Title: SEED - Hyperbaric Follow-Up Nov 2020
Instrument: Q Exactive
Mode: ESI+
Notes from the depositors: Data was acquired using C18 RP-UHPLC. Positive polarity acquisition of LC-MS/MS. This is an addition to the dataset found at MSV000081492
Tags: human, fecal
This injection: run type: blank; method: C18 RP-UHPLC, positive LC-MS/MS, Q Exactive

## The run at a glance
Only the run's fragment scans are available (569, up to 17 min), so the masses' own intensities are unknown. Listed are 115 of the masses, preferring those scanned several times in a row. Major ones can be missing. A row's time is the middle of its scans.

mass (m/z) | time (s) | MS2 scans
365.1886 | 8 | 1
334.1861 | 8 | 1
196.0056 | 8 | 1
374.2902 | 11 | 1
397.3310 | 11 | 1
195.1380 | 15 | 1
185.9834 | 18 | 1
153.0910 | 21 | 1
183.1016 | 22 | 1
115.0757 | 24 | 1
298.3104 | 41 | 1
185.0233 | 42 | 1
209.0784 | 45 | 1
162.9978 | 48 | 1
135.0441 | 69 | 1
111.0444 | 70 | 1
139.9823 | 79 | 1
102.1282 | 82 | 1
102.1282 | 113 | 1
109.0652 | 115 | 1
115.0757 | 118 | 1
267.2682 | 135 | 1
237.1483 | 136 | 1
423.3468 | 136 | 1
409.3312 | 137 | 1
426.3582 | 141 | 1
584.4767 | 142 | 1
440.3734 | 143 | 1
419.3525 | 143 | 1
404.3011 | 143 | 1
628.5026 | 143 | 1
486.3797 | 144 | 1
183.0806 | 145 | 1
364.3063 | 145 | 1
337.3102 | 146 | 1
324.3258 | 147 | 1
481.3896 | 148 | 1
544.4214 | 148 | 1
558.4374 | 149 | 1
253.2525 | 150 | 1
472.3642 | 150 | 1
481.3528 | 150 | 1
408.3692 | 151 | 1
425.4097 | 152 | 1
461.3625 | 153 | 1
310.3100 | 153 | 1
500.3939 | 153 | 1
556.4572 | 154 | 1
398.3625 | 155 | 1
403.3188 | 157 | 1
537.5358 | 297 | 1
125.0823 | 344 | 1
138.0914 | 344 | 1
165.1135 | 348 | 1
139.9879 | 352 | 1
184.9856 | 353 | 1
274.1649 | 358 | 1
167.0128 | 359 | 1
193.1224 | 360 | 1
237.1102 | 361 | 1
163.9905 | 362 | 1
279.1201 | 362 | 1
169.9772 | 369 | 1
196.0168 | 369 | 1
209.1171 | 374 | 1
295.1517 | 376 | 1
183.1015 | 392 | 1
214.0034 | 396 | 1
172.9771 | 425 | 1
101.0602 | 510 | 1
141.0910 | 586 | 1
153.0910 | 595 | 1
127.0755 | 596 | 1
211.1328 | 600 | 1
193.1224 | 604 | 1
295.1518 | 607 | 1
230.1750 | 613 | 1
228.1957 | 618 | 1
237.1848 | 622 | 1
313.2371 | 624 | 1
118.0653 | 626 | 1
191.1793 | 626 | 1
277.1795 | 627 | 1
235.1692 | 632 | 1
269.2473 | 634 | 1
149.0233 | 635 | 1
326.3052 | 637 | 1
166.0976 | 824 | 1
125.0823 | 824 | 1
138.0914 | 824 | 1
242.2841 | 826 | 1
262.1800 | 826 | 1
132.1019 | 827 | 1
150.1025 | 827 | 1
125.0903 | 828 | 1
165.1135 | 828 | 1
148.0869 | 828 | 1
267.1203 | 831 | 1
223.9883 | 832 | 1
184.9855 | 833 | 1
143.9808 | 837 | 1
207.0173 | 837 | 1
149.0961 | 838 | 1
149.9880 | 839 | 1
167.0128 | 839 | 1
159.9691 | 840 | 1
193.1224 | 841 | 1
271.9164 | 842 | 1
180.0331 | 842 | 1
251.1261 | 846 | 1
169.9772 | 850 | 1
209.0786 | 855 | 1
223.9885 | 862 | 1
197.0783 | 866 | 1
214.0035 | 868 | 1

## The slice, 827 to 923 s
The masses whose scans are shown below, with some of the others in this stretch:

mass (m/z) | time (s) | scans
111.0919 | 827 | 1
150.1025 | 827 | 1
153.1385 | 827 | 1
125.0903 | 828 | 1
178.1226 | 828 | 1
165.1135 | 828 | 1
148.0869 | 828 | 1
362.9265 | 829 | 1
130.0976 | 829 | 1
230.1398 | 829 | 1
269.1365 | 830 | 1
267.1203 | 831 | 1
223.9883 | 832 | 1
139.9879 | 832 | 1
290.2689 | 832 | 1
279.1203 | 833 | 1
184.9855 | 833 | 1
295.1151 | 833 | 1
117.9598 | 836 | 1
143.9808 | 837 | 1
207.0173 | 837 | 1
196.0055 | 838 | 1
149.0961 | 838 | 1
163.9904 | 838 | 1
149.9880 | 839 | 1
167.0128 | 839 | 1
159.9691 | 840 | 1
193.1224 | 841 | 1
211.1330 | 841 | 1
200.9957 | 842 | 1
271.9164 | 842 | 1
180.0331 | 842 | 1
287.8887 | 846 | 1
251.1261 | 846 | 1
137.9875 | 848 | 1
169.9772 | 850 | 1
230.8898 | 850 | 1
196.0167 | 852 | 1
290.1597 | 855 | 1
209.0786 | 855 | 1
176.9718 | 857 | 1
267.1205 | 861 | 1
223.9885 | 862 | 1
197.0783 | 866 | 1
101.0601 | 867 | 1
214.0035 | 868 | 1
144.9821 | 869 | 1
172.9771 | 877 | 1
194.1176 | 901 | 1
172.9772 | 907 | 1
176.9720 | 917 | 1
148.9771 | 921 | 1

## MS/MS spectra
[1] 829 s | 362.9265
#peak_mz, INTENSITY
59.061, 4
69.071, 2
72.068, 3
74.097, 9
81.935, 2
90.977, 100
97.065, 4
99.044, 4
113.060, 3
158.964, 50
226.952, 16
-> Reads as salt cluster ion.

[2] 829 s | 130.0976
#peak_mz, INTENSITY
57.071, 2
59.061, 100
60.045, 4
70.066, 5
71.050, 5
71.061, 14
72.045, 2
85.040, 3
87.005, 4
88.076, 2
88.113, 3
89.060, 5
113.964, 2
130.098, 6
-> Likely formula C5H11N3O ([M+H]+, ion C5H12N3O+).
Fragment ions: 59.061 C2H7N2+ | 60.045 C2H6NO+ | 70.066 C4H8N+ | 71.050 C4H7O+ | 71.061 C3H7N2+ | 130.098 C5H12N3O+ precursor

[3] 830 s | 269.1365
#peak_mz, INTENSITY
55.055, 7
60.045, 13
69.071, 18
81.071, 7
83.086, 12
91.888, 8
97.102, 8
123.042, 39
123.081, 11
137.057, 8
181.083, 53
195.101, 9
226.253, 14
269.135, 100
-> By mass alone: 97.102 C7H13+.

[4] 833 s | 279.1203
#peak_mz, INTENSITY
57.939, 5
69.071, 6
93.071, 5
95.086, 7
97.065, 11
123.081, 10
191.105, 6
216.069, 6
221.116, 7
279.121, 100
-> Ion formula probably C13H20NaO5+.
Possible structures for C13H20O5 [M+Na]+ (probability): 0.13 CCOC(=O)CCC1(C(=O)OCC)CCCC1=O | 0.87 something else
Fragment ions: 69.071 C5H9+ | 93.071 C7H9+ | 95.086 C7H11+ | 97.065 C6H9O+ | 191.105 C10H16NaO2+ | 279.121 C13H20NaO5+ precursor

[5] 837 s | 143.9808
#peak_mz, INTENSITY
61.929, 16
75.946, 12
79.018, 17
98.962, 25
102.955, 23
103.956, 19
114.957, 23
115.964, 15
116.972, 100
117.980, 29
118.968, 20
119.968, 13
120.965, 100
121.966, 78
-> Reads as inorganic or metal-containing ion.

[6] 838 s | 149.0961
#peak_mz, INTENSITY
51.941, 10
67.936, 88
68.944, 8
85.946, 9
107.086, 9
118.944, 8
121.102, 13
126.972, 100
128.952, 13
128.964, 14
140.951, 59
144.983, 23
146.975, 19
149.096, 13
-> Likely formula C10H12O ([M+H]+, ion C10H13O+). Some main peaks are unassigned, so the spectrum may be mixed.

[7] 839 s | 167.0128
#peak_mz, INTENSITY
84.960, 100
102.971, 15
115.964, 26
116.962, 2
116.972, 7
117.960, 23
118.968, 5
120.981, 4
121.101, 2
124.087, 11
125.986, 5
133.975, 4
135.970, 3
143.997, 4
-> Reads as inorganic or metal-containing ion.

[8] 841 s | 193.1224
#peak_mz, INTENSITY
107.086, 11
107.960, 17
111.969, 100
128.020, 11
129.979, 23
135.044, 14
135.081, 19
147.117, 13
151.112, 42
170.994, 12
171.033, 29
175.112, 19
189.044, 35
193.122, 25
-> The ion is C12H17O2+. Some main peaks are unassigned, so the spectrum may be mixed.

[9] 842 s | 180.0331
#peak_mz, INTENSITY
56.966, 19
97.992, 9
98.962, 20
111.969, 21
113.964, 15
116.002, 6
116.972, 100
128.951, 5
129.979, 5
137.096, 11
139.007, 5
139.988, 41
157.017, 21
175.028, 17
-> Reads as inorganic or metal-containing ion.

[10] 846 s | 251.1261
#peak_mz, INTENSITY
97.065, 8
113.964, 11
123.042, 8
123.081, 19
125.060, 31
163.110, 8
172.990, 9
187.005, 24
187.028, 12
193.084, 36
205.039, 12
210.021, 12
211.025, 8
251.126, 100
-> By mass alone: 125.060 C7H9O2+, 97.065 C6H9O+.

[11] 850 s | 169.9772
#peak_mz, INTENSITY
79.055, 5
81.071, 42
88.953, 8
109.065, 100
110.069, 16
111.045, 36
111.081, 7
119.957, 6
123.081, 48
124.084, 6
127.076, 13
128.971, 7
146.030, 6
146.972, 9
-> Unknown.

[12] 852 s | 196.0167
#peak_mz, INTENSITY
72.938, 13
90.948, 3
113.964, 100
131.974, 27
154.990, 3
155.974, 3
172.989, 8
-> Reads as inorganic or metal-containing ion.

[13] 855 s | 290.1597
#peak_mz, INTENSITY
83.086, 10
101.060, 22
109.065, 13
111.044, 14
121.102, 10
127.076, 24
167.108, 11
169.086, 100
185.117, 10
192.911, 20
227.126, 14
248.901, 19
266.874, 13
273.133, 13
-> Likely formula C13H20O6 ([M+NH4]+, ion C13H24NO6+).
Fragment ions: 83.086 C6H11+ | 101.060 C5H9O2+ | 109.065 C7H9O+ | 111.044 C6H7O2+ | 121.102 C9H13+ | 127.076 C7H11O2+ | 167.108 C10H15O2+ | 169.086 C9H13O3+ | 185.117 C10H17O3+ | 273.133 C13H21O6+

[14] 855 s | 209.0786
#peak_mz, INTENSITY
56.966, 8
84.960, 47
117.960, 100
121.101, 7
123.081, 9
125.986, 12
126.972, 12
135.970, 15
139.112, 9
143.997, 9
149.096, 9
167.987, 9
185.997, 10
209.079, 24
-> Ion formula probably C9H14NaO4+. Possibly formed in the source. Some main peaks are unassigned, so the spectrum may be mixed.

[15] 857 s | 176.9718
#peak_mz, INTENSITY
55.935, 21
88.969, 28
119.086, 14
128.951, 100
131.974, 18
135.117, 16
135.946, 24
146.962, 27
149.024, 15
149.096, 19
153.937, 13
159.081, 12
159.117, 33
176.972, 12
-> Reads as inorganic or metal-containing ion.

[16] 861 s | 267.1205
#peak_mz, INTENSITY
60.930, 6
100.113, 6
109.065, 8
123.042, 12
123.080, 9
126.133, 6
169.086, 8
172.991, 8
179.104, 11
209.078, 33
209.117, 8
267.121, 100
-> Ion formula probably C12H20NaO5+.
Fragment ions: 109.065 C7H9O+ | 123.042 C5H8NaO2+ | 169.086 C9H13O3+ | 179.104 C9H16NaO2+ | 209.078 C9H14NaO4+ | 209.117 C12H17O3+ | 267.121 C12H20NaO5+ precursor

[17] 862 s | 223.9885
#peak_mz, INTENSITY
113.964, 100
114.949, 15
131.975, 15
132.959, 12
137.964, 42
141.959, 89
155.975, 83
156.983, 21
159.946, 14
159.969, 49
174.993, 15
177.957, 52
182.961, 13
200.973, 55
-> Reads as inorganic or metal-containing ion.

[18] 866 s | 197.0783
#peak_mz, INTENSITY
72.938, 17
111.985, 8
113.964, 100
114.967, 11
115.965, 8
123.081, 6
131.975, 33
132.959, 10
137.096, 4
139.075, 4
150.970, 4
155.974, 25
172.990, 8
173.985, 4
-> Reads as inorganic or metal-containing ion.

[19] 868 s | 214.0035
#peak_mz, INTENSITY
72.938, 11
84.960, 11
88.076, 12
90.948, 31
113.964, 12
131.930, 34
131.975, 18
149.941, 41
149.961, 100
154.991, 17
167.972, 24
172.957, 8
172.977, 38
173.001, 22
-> Reads as inorganic or metal-containing ion.

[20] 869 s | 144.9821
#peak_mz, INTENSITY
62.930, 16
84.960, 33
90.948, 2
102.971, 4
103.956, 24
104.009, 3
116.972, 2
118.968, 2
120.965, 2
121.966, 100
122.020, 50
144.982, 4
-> Reads as inorganic or metal-containing ion.

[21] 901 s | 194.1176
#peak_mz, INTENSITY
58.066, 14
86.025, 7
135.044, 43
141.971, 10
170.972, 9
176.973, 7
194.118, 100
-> Likely formula C11H15NO2 ([M+H]+, ion C11H16NO2+). This scan alone may not settle the call.
Possible structures for C11H15NO2 [M+H]+ (probability): 0.08 1,3-Benzodioxolylbutanamine, CCC(N)Cc1ccc2c(c1)OCO2 | 0.04 CNC(C)Cc1cccc(C(=O)O)c1 (in silico) | 0.88 something else
Fragment ions: 58.066 C3H8N+ | 135.044 C8H7O2+ | 194.118 C11H16NO2+ precursor

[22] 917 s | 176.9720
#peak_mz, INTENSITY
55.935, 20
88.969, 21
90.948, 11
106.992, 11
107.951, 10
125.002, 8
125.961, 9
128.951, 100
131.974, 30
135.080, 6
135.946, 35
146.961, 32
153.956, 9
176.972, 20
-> Reads as inorganic or metal-containing ion.

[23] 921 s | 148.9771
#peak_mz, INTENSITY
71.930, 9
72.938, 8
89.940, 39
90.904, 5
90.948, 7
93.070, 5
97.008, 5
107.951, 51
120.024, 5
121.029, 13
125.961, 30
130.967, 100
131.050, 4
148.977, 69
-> Reads as inorganic or metal-containing ion.

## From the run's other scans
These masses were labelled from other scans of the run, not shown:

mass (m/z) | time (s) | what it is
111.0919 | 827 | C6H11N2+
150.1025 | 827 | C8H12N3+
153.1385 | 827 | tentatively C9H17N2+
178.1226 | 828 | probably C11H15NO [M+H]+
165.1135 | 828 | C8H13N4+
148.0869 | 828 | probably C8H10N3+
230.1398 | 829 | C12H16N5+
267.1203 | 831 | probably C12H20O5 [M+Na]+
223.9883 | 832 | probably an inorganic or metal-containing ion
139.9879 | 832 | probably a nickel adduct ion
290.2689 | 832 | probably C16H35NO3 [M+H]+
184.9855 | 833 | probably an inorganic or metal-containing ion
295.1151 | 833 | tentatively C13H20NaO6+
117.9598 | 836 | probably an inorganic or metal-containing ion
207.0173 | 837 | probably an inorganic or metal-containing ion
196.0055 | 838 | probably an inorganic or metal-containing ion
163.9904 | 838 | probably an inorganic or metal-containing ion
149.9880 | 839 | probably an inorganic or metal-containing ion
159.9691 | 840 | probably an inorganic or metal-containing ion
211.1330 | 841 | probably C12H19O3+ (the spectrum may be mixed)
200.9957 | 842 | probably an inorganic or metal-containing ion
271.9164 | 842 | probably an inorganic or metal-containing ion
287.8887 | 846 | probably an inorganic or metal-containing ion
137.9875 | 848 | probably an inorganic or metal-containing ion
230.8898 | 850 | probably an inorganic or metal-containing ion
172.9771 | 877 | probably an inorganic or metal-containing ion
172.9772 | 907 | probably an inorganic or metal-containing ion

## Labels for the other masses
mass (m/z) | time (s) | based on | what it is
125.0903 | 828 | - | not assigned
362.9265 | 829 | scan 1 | probably a salt cluster ion
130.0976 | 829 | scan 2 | probably C5H11N3O [M+H]+
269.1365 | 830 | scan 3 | not assigned
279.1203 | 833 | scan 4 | tentatively C13H20NaO5+
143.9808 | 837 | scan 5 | probably an inorganic or metal-containing ion
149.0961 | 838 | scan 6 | probably C10H12O [M+H]+ (the spectrum may be mixed)
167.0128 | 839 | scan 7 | probably an inorganic or metal-containing ion
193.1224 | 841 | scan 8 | probably C12H17O2+ (the spectrum may be mixed)
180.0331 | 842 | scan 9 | probably an inorganic or metal-containing ion
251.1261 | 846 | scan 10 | not assigned
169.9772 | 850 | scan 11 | not assigned
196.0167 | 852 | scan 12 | probably an inorganic or metal-containing ion
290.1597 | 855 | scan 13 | probably C13H20O6 [M+NH4]+
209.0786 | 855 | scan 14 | tentatively C9H14NaO4+ (the spectrum may be mixed)
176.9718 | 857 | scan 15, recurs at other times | probably an inorganic or metal-containing ion (perhaps background, or a peak's tail)
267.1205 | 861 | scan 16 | tentatively C12H20NaO5+
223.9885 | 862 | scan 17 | probably an inorganic or metal-containing ion
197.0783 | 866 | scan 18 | probably an inorganic or metal-containing ion
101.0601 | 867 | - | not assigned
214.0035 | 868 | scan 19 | probably an inorganic or metal-containing ion
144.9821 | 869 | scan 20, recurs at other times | probably an inorganic or metal-containing ion (perhaps background, or a peak's tail)
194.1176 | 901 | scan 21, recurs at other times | probably C11H15NO2 [M+H]+ (perhaps background, or a peak's tail)
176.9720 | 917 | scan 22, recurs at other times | probably an inorganic or metal-containing ion (perhaps background, or a peak's tail)
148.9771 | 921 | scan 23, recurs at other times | probably an inorganic or metal-containing ion (perhaps background, or a peak's tail)